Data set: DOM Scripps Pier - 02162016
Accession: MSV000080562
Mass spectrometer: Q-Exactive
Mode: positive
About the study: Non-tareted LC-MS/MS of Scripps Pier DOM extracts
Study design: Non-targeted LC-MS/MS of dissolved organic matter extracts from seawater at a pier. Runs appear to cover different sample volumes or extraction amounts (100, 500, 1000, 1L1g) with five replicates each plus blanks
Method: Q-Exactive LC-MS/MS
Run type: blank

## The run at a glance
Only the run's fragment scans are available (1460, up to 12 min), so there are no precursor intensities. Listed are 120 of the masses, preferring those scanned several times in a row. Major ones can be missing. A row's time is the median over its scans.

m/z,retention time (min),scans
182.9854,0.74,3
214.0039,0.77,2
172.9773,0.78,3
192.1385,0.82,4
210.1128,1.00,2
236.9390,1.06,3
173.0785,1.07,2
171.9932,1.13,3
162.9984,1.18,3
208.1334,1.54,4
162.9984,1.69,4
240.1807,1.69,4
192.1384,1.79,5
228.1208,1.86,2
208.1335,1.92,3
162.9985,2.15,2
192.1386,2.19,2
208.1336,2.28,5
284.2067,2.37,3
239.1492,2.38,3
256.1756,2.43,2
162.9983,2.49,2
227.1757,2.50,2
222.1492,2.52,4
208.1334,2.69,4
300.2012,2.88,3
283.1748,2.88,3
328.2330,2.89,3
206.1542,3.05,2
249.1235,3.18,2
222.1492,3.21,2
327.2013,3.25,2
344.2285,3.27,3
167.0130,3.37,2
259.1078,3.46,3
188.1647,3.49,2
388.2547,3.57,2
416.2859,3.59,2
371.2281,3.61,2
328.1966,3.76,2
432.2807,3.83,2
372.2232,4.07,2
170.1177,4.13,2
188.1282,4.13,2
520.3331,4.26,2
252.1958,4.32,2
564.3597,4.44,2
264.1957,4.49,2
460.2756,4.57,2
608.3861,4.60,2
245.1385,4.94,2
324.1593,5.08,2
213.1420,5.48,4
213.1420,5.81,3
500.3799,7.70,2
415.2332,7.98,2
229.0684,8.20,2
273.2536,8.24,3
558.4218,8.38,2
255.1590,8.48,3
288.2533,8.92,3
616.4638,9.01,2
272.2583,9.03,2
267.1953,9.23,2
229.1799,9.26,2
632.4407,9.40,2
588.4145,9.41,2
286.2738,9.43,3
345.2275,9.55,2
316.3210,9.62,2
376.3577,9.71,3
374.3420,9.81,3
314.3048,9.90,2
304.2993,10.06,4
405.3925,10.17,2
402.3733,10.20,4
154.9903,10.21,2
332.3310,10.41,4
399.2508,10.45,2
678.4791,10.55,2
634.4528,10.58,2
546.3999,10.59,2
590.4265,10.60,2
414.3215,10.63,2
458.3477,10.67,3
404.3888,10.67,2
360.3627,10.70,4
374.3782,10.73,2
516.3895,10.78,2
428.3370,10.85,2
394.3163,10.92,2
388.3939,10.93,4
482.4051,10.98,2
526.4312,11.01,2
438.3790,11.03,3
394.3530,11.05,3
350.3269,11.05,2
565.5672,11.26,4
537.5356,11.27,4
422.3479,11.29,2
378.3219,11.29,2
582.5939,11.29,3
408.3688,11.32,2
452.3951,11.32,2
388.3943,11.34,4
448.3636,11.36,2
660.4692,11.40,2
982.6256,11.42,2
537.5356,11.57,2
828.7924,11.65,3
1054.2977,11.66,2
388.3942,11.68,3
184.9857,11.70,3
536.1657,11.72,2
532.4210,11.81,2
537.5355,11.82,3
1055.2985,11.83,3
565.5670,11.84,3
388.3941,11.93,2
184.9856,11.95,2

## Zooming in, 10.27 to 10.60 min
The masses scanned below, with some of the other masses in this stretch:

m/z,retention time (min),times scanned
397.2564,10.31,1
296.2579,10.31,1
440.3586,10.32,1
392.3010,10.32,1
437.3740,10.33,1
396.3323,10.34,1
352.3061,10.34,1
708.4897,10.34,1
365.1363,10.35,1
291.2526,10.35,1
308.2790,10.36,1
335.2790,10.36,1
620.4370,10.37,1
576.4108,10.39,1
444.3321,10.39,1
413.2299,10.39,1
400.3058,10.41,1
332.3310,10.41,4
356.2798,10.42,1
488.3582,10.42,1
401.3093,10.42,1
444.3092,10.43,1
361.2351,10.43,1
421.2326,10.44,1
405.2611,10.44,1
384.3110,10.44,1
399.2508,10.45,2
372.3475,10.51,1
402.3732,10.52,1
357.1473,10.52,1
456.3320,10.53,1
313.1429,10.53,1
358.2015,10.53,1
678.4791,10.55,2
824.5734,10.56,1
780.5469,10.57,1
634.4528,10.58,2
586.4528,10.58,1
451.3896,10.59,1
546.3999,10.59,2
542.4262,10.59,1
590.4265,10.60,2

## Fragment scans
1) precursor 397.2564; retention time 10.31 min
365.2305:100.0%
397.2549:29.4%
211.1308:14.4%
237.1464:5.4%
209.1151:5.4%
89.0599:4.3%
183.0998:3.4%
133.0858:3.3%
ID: C20H38NaO6+; most likely C20H38O6 as [M+Na]+. No structure assigned. (p = 0.92).
Peaks:
89.0599 = C4H9O2+
209.1151 = C10H18NaO3+ (loss of C10H20O3)
211.1308 = C10H20NaO3+ (loss of C10H18O3)
237.1464 = C12H22NaO3+ (loss of C8H16O3)
365.2305 = C19H34NaO5+ (loss of CH4O)
397.2549 = C20H38NaO6+ precursor

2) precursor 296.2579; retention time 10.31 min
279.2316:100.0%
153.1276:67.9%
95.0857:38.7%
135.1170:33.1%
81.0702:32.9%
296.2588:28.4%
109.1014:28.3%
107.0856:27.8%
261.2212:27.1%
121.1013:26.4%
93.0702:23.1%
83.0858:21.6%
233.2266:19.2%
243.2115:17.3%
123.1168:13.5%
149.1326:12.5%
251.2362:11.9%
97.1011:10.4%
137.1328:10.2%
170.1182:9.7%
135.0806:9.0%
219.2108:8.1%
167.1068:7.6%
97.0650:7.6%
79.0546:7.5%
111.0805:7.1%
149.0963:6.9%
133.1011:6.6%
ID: The ion is C18H34NO2+. (p = 1.00).
Peaks:
79.0546 = C6H7+
81.0702 = C6H9+
83.0858 = C6H11+
93.0702 = C7H9+
95.0857 = C7H11+
97.0650 = C6H9O+ (loss of C12H25NO)
97.1011 = C7H13+ (loss of C11H21NO2)
107.0856 = C8H11+ (loss of C10H23NO2)
109.1014 = C8H13+ (loss of C10H21NO2)
111.0805 = C7H11O+ (loss of C11H23NO)
121.1013 = C9H13+ (loss of C9H21NO2)
123.1168 = C9H15+ (loss of C9H19NO2)
133.1011 = C10H13+
135.0806 = C9H11O+
135.1170 = C10H15+ (loss of C8H19NO2)
137.1328 = C10H17+ (loss of C8H17NO2)
149.0963 = C10H13O+
149.1326 = C11H17+ (loss of C7H17NO2)
153.1276 = C10H17O+ (loss of C8H17NO)
167.1068 = C10H15O2+ (loss of C8H19N)
170.1182 = C9H16NO2+ (loss of C9H18)
219.2108 = C16H27+ (loss of C2H7NO2)
233.2266 = C17H29+ (loss of CH5NO2)
243.2115 = C18H27+ (loss of 2 H2O + NH3)
261.2212 = C18H29O+ (loss of H2O + NH3)
279.2316 = C18H31O2+ (loss of NH3)
296.2588 = C18H34NO2+ precursor

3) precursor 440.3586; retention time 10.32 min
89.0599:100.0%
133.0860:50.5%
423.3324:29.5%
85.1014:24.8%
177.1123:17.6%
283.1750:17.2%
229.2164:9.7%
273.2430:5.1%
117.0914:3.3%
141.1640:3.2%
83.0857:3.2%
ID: C22H50NO7+; most likely C22H46O7 as [M+NH4]+. No structure assigned. (p = 0.99). Likely class: Organooxygen compounds.
Ranked candidates for C22H46O7 [M+NH4]+:
CCCCCCCCCCOCCOCCOCCOCCOCCOCCO, p=0.45
CC(C)CCCCCCCOCCOCCOCCOCCOCCOCCO, p=0.06
not listed, p=0.49
Peaks:
85.1014 = C6H13+
89.0599 = C4H9O2+
133.0860 = C6H13O3+
177.1123 = C8H17O4+
229.2164 = C14H29O2+
283.1750 = C12H27O7+ (loss of C10H23N)
423.3324 = C22H47O7+ (loss of NH3)

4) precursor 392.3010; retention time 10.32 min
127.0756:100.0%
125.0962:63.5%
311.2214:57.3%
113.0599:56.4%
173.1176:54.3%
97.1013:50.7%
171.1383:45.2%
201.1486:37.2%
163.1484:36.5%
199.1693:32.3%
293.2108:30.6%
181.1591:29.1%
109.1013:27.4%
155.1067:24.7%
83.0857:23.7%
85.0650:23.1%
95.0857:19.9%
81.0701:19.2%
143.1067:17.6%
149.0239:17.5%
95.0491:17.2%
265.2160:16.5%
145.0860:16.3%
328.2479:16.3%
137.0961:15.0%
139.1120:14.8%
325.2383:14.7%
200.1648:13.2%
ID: Appears at about the same time as scan 1, and together they fit one molecule, C20H38O6, as [M+Na]+ there and [M+NH4]+ here. So this ion is probably C20H42NO6+.
Peaks:
81.0701 = C6H9+
83.0857 = C6H11+
85.0650 = C5H9O+
95.0491 = C6H7O+
95.0857 = C7H11+
97.1013 = C7H13+
109.1013 = C8H13+
113.0599 = C6H9O2+
125.0962 = C8H13O+
127.0756 = C7H11O2+
137.0961 = C9H13O+
139.1120 = C9H15O+
143.1067 = C8H15O2+
145.0860 = C7H13O3+
155.1067 = C9H15O2+
163.1484 = C12H19+
171.1383 = C10H19O2+
173.1176 = C9H17O3+
181.1591 = C12H21O+
199.1693 = C12H23O2+ (loss of C8H19NO4)
200.1648 = C11H22NO2+ (loss of C9H20O4)
201.1486 = C11H21O3+ (loss of C9H21NO3)
265.2160 = C17H29O2+
293.2108 = C18H29O3+
311.2214 = C18H31O4+
325.2383 = C19H33O4+
328.2479 = C18H34NO4+

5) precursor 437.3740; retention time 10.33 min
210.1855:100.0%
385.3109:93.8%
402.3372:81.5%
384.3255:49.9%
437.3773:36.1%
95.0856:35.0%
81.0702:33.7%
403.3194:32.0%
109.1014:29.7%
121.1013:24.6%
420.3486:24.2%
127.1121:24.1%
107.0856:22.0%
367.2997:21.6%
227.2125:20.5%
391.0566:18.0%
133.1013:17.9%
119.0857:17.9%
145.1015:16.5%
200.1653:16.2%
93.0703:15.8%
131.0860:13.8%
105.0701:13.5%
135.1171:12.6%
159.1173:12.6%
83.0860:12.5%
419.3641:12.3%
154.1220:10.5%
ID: The ion is C26H49N2O3+. (p = 0.93).
Peaks:
81.0702 = C6H9+
83.0860 = C6H11+
93.0703 = C7H9+
95.0856 = C7H11+
105.0701 = C8H9+
107.0856 = C8H11+
109.1014 = C8H13+
119.0857 = C9H11+
121.1013 = C9H13+
127.1121 = C8H15O+
131.0860 = C10H11+
133.1013 = C10H13+
135.1171 = C10H15+
145.1015 = C11H13+
154.1220 = C9H16NO+
159.1173 = C12H15+
200.1653 = C11H22NO2+
210.1855 = C13H24NO+
227.2125 = C13H27N2O+
384.3255 = C26H42NO+ (loss of 2 H2O + NH3)
402.3372 = C26H44NO2+ (loss of H2O + NH3)
419.3641 = C26H47N2O2+ (loss of H2O)
420.3486 = C26H46NO3+ (loss of NH3)
437.3773 = C26H49N2O3+ precursor

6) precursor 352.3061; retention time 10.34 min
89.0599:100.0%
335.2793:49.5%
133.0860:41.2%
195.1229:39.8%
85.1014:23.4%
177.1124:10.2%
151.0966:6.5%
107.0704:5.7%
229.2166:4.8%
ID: C18H42NO5+; most likely C18H38O5 as [M+NH4]+. No structure assigned. (p = 0.99). Likely class: Organooxygen compounds.
Ranked candidates for C18H38O5 [M+NH4]+:
2-[2-[2-(2-decoxyethoxy)ethoxy]ethoxy]ethanol, CCCCCCCCCCOCCOCCOCCOCCO, p=0.37
2-[2-[2-[2-(8-methylnonoxy)ethoxy]ethoxy]ethoxy]ethanol, CC(C)CCCCCCCOCCOCCOCCOCCO, p=0.05
not listed, p=0.58
Peaks:
85.1014 = C6H13+
107.0704 = C4H11O3+
151.0966 = C6H15O4+
195.1229 = C8H19O5+ (loss of C10H23N)
335.2793 = C18H39O5+ (loss of NH3)

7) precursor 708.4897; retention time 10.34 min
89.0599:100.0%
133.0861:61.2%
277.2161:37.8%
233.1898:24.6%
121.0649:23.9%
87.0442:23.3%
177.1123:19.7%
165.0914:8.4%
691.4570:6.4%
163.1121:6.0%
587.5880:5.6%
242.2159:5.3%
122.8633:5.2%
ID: Likely Octoxynol-11, CC(C)(C)CC(C)(C)c1ccc(OCCOCCOCCOCCOCCOCCOCCOCCOCCOCCOCCO)cc1 (C36H66O12, [M+NH4]+). (p = 0.73). Likely class: Benzene and substituted derivatives.
Ranked candidates for C36H66O12 [M+NH4]+:
Octoxynol-11, CC(C)(C)CC(C)(C)c1ccc(OCCOCCOCCOCCOCCOCCOCCOCCOCCOCCOCCO)cc1, p=0.73
CCCCCCCCc1ccc(OCCOCCOCCOCCOCCOCCOCCOCCOCCOCCOCCO)cc1, p=0.03
not listed, p=0.24
Peaks:
87.0442 = C4H7O2+
89.0599 = C4H9O2+ (piece *CCOCCO)
121.0649 = C8H9O+
133.0861 = C6H13O3+ (piece *CCOCCOCCO)
163.1121 = C11H15O+
165.0914 = C10H13O2+
177.1123 = C8H17O4+ (piece *CCOCCOCCOCCO)
233.1898 = C16H25O+ (piece *CCOc1ccc(C(C)(C)CC(C)(C)C)cc1)
277.2161 = C18H29O2+ (piece *CCOCCOc1ccc(C(C)(C)CC(C)(C)C)cc1)

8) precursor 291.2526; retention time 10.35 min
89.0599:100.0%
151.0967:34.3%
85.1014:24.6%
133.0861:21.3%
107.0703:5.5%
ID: C16H35O4+; most likely C16H34O4 as [M+H]+. No structure assigned. (p = 1.00). Likely class: Organooxygen compounds.
Peaks:
85.1014 = C6H13+
107.0703 = C4H11O3+ (loss of C12H24O)
151.0967 = C6H15O4+ (loss of C10H20)

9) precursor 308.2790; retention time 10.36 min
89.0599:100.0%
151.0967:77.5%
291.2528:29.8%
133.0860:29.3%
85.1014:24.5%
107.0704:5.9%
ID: Comes out with scan 8, and the two masses fit one molecule, C16H34O4, as [M+H]+ there and [M+NH4]+ here. Tentatively 2-[2-(2-decoxyethoxy)ethoxy]ethanol, CCCCCCCCCCOCCOCCOCCO or a related isomer (C16H34O4, [M+NH4]+). (p = 0.56). Likely class: Organooxygen compounds.
Peaks:
85.1014 = C6H13+
107.0704 = C4H11O3+
151.0967 = C6H15O4+ (loss of C10H23N)
291.2528 = C16H35O4+ (loss of NH3)

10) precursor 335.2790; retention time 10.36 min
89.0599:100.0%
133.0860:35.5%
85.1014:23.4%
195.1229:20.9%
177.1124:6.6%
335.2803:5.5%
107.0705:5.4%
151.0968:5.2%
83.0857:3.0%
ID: Elutes with scan 6, and the two masses fit one molecule, C18H38O5, as [M+NH4]+ there and [M+H]+ here. So this ion is probably C18H39O5+.
Peaks:
85.1014 = C6H13+
107.0705 = C4H11O3+
151.0968 = C6H15O4+ (loss of C12H24O)
195.1229 = C8H19O5+ (loss of C10H20)
335.2803 = C18H39O5+ precursor

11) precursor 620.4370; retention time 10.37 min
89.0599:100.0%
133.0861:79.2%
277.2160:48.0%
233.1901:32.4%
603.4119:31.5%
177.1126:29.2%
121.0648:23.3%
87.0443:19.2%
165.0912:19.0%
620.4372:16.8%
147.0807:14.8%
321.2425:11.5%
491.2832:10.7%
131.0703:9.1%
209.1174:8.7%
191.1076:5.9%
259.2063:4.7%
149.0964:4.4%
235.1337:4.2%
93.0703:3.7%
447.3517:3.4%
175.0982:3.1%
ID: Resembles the [M+NH4]+ spectrum of Nonoxynol-9 (CCCCCCCCCc1ccc(OCCOCCOCCOCCOCCOCCOCCOCCOCCO)cc1, m/z 634.4525); the precursor differs by -CH2. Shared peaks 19, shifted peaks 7. Formula C32H58O10, [M+NH4]+. Most simply one CH2 fewer (demethylated form or lower homolog), position undetermined. The formula is firmer than the structure.
Peaks:
87.0443 = C4H7O2+
89.0599 = C4H9O2+
93.0703 = C7H9+
121.0648 = C8H9O+
131.0703 = C6H11O3+
133.0861 = C6H13O3+
147.0807 = C10H11O+
149.0964 = C10H13O+
165.0912 = C10H13O2+
177.1126 = C8H17O4+
191.1076 = C12H15O2+
209.1174 = C12H17O3+
233.1901 = C16H25O+
259.2063 = C18H27O+
277.2160 = C18H29O2+
321.2425 = C20H33O3+
603.4119 = C32H59O10+ (loss of NH3)
620.4372 = C32H62NO10+ precursor

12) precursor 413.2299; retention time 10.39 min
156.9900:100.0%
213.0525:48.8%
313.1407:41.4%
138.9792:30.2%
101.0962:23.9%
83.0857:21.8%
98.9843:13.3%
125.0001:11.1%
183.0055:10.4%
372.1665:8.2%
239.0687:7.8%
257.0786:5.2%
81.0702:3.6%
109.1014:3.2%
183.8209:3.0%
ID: C18H38O8P+; most likely C18H37O8P as [M+H]+. No structure assigned. (p = 0.95).
Ranked candidates for C18H37O8P [M+H]+:
CCCCOCCOP(=O)(OCCOCCCC)OCC(=O)OCCCC (in silico), p=0.17
not listed, p=0.83
Peaks:
83.0857 = C6H11+
98.9843 = H4O4P+
101.0962 = C6H13O+
125.0001 = C2H6O4P+
138.9792 = C2H4O5P+
156.9900 = C2H6O6P+
183.0055 = C4H8O6P+
213.0525 = C6H14O6P+
239.0687 = C8H16O6P+ (loss of C10H22O2)
257.0786 = C8H18O7P+ (loss of C10H20O)
313.1407 = C12H26O7P+ (loss of C6H12O)

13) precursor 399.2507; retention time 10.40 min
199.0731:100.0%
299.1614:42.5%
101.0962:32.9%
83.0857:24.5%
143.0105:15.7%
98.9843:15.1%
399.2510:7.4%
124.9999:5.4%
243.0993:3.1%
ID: Tri(butoxyethyl)phosphate, C18H39O7P, [M+H]+, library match (level 2). SMILES CCCCOCCOP(=O)(OCCOCCCC)OCCOCCCC. Class: Organic acids and derivatives > Organic phosphoric acids and derivatives.
Peaks:
83.0857 = C6H11+
98.9843 = H4O4P+
101.0962 = C6H13O+ (piece *CCOCCCC)
124.9999 = C2H6O4P+
143.0105 = C2H8O5P+
199.0731 = C6H16O5P+
243.0993 = C8H20O6P+ (loss of C10H20O)
299.1614 = C12H28O6P+ (piece *OP(=O)(OCCOCCCC)OCCOCCCC)
399.2510 = C18H40O7P+ precursor

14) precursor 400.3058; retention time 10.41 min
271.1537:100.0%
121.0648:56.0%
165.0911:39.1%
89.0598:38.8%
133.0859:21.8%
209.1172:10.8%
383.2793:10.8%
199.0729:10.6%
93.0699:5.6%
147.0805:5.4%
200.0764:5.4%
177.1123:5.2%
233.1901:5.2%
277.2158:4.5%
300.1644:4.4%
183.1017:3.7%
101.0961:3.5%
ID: The ion is C22H42NO5+. (p = 1.00).
Peaks:
93.0699 = C7H9+
121.0648 = C8H9O+
147.0805 = C10H11O+
165.0911 = C10H13O2+
209.1172 = C12H17O3+
271.1537 = C14H23O5+ (loss of C8H19N)
383.2793 = C22H39O5+ (loss of NH3)

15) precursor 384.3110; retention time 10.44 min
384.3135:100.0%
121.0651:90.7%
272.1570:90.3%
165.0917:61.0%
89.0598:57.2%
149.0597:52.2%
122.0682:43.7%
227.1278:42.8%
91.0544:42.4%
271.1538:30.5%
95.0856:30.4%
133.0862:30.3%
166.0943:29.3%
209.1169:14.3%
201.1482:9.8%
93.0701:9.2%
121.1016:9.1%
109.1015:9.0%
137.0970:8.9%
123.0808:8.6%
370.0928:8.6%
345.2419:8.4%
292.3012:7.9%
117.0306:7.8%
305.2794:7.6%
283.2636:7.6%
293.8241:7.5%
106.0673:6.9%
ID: C22H42NO4+; most likely C22H38O4 as [M+NH4]+. No structure assigned. (p = 0.83).
Peaks:
91.0544 = C7H7+
93.0701 = C7H9+
95.0856 = C7H11+
109.1015 = C8H13+
121.0651 = C8H9O+
121.1016 = C9H13+
123.0808 = C8H11O+
137.0970 = C9H13O+
149.0597 = C9H9O2+
165.0917 = C10H13O2+
201.1482 = C11H21O3+ (loss of C11H21NO)
209.1169 = C12H17O3+
227.1278 = C12H19O4+ (loss of C10H23N)
283.2636 = C18H35O2+ (loss of C4H7NO2)
292.3012 = C20H38N+ (loss of C2H4O4)
384.3135 = C22H42NO4+ precursor

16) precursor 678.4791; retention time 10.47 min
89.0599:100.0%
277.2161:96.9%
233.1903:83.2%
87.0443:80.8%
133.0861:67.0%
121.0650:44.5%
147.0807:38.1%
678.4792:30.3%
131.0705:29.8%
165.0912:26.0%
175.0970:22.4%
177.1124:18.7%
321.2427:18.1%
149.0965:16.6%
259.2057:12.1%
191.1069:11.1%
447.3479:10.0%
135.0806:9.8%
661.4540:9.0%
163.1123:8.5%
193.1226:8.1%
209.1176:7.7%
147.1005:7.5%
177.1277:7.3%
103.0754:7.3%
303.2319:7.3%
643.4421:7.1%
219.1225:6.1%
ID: C35H68NO11+; most likely C35H64O11 as [M+NH4]+. No structure assigned. (p = 0.94).
Ranked candidates for C35H64O11 [M+NH4]+:
CCCCCCCCc1ccc(OCCOCCOCCOCCOCCOCCOCCOCCOCCOCCOC)cc1, p=0.08
CCCCCCCCCc1ccc(OCCOCCOCCOCCOCCOCCOCCOCCOCCOCCO)cc1, p=0.06
COCCOCCOCCOCCOCCOCCOCCOCCOCCOCCOc1ccc(C(C)(C)CC(C)(C)C)cc1 (in silico), p=0.03
not listed, p=0.83
Peaks:
87.0443 = C4H7O2+
89.0599 = C4H9O2+
103.0754 = C5H11O2+
121.0650 = C8H9O+
131.0705 = C6H11O3+
133.0861 = C6H13O3+
135.0806 = C9H11O+
147.0807 = C10H11O+
149.0965 = C10H13O+
163.1123 = C11H15O+
165.0912 = C10H13O2+
175.0970 = C8H15O4+
177.1124 = C8H17O4+
177.1277 = C12H17O+
191.1069 = C12H15O2+
193.1226 = C12H17O2+
209.1176 = C12H17O3+
219.1225 = C10H19O5+
233.1903 = C16H25O+
259.2057 = C18H27O+
277.2161 = C18H29O2+
303.2319 = C20H31O2+
321.2427 = C20H33O3+
643.4421 = C35H63O10+ (loss of H2O + NH3)
661.4540 = C35H65O11+ (loss of NH3)
678.4792 = C35H68NO11+ precursor

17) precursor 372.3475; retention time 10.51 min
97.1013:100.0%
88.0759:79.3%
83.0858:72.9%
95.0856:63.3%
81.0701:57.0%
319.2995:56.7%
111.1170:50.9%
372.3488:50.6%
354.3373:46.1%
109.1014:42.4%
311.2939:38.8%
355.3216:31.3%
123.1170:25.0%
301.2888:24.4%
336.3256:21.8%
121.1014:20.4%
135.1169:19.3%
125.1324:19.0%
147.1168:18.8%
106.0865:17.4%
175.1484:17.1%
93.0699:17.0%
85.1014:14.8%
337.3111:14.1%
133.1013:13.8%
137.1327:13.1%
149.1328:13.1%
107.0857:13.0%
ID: The ion is C22H46NO3+. (p = 0.99).
Peaks:
81.0701 = C6H9+
83.0858 = C6H11+
85.1014 = C6H13+
93.0699 = C7H9+
95.0856 = C7H11+
97.1013 = C7H13+
107.0857 = C8H11+
109.1014 = C8H13+
111.1170 = C8H15+
121.1014 = C9H13+
123.1170 = C9H15+
125.1324 = C9H17+
133.1013 = C10H13+
135.1169 = C10H15+
137.1327 = C10H17+
147.1168 = C11H15+
149.1328 = C11H17+
175.1484 = C13H19+
301.2888 = C22H37+
311.2939 = C20H39O2+ (loss of C2H7NO)
319.2995 = C22H39O+ (loss of 2 H2O + NH3)
336.3256 = C22H42NO+ (loss of 2 H2O)
337.3111 = C22H41O2+ (loss of H2O + NH3)
354.3373 = C22H44NO2+ (loss of H2O)
355.3216 = C22H43O3+ (loss of NH3)
372.3488 = C22H46NO3+ precursor

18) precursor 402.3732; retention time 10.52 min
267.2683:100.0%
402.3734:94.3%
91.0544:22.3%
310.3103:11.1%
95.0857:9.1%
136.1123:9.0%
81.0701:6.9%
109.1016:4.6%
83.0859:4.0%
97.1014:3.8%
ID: The ion is C27H48NO+. (p = 1.00). Likely class: Benzene and substituted derivatives.
Ranked candidates for C27H48NO [M]+:
CCCCCCCCCCCCCCC(=O)CCC[N+](C)(C)Cc1ccccc1 (in silico), p=0.09
CCCCCCCCCCCCCC(=O)CCCC[N+](C)(C)Cc1ccccc1 (in silico), p=0.04
not listed, p=0.87
Peaks:
81.0701 = C6H9+
91.0544 = C7H7+
95.0857 = C7H11+
109.1016 = C8H13+
136.1123 = C9H14N+
267.2683 = C18H35O+ (loss of C9H13N)
310.3103 = C20H40NO+ (loss of C7H8)
402.3734 = C27H48NO+ precursor

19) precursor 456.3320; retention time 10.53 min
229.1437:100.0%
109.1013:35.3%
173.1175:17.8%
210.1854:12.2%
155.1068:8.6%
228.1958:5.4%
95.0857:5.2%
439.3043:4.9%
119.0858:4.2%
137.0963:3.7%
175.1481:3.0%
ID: The ion is C25H46NO6+. (p = 0.99). Likely class: Glycerolipids.
Peaks:
95.0857 = C7H11+
109.1013 = C8H13+
119.0858 = C9H11+
155.1068 = C9H15O2+
173.1175 = C9H17O3+
210.1854 = C13H24NO+
228.1958 = C13H26NO2+
229.1437 = C12H21O4+
439.3043 = C25H43O6+ (loss of NH3)

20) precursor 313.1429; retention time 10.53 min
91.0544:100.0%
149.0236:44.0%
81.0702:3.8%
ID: Benzyl butyl phthalate, CCCCOC(=O)c1ccccc1C(=O)OCc1ccccc1 or a close isomer (C19H20O4, [M+H]+). (p = 0.94). Likely class: Benzene and substituted derivatives.
Peaks:
91.0544 = C7H7+
149.0236 = C8H5O3+ (loss of C11H16O)

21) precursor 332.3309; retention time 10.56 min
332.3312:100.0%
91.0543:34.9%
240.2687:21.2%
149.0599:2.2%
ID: The ion is C23H42N+. (p = 1.00). Likely class: Benzene and substituted derivatives.
Peaks:
91.0543 = C7H7+
240.2687 = C16H34N+ (loss of C7H8)
332.3312 = C23H42N+ precursor

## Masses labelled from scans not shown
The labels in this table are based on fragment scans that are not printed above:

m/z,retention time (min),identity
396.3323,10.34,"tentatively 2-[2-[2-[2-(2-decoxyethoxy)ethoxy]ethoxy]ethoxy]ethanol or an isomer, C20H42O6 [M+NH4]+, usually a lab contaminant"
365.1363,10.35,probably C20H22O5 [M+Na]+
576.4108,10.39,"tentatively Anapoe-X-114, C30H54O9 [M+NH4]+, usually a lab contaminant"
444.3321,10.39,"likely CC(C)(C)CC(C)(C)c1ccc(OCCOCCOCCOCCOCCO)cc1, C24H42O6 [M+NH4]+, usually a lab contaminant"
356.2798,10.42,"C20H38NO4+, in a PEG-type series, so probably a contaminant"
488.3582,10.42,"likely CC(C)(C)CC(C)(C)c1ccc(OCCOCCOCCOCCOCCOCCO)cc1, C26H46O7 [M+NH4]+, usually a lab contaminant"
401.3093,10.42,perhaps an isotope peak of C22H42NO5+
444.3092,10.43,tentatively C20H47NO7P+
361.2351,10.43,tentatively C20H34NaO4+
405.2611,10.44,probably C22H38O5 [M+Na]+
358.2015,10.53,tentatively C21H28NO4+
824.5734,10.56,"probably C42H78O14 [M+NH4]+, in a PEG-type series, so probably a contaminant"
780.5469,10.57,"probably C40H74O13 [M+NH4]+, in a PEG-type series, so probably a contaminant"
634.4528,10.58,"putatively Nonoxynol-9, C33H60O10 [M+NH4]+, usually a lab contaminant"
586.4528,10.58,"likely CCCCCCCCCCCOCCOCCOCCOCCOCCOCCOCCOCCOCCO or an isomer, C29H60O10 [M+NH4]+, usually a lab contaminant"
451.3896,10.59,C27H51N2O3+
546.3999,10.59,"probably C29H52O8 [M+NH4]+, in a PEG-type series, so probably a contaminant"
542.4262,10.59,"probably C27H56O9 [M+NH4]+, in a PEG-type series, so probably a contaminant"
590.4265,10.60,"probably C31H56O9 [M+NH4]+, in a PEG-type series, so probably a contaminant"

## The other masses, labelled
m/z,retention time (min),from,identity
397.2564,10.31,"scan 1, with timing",probably [M+Na]+ of the molecule that gives 392.3010 (C20H38O6)
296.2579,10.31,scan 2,C18H34NO2+
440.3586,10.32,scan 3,"probably C22H46O7 [M+NH4]+, in a PEG-type series, so probably a contaminant"
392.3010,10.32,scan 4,probably C20H38O6 [M+NH4]+
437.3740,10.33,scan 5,C26H49N2O3+
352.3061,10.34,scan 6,"probably C18H38O5 [M+NH4]+, in a PEG-type series, so probably a contaminant"
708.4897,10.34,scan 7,"likely Octoxynol-11, C36H66O12 [M+NH4]+, usually a lab contaminant"
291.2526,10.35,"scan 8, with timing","probably [M+H]+ of the molecule that gives 308.2790 (tentatively 2-[2-(2-decoxyethoxy)ethoxy]ethanol or an isomer), usually a lab contaminant"
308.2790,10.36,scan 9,"tentatively 2-[2-(2-decoxyethoxy)ethoxy]ethanol or an isomer, C16H34O4 [M+NH4]+, usually a lab contaminant"
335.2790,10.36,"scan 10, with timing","probably [M+H]+ of the molecule that gives 352.3061 (C18H38O5), in a PEG-type series, so probably a contaminant"
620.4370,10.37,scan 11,"probably C32H58O10 [M+NH4]+, in a PEG-type series, so probably a contaminant"
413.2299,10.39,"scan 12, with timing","probably C18H37O8P [M+H]+, though it may just be [M+K]+ of the molecule that gives 392.3010 (C20H38O6)"
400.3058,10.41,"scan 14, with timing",probably [M+NH4]+ of the molecule that gives 405.2611 (C22H38O5)
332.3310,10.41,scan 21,C23H42N+
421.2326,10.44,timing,"probably [M+Na]+ of the molecule that gives 399.2508 (putatively Tri(butoxyethyl)phosphate), usually a lab contaminant"
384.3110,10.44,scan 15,"probably C22H38O4 [M+NH4]+, in a PEG-type series, so probably a contaminant"
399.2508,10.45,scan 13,"putatively Tri(butoxyethyl)phosphate, C18H39O7P [M+H]+, usually a lab contaminant"
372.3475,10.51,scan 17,C22H46NO3+
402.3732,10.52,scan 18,C27H48NO+
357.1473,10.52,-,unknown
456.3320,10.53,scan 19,C25H46NO6+
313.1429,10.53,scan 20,"Benzyl butyl phthalate or an isomer, C19H20O4 [M+H]+, usually a lab contaminant"
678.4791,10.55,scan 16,"probably C35H64O11 [M+NH4]+, in a PEG-type series, so probably a contaminant"

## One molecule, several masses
- At 10.32 min, 2 masses probably come from one molecule, C20H38O6: 392.3010 [M+NH4]+ and 397.2564 [M+Na]+.
- At 10.34 min, 2 masses probably come from one molecule, C18H38O5, in a PEG-type series, so probably a contaminant: 352.3061 [M+NH4]+ and 335.2790 [M+H]+.
- At 10.36 min, 2 masses probably come from one molecule, tentatively 2-[2-(2-decoxyethoxy)ethoxy]ethanol or an isomer (C16H34O4), usually a lab contaminant: 308.2790 [M+NH4]+ and 291.2526 [M+H]+.
- At 10.44 min, 2 masses probably come from one molecule, C22H38O5: 405.2611 [M+Na]+ and 400.3058 [M+NH4]+.
- At 10.45 min, 2 masses probably come from one molecule, putatively Tri(butoxyethyl)phosphate (C18H39O7P), usually a lab contaminant: 399.2508 [M+H]+ and 421.2326 [M+Na]+.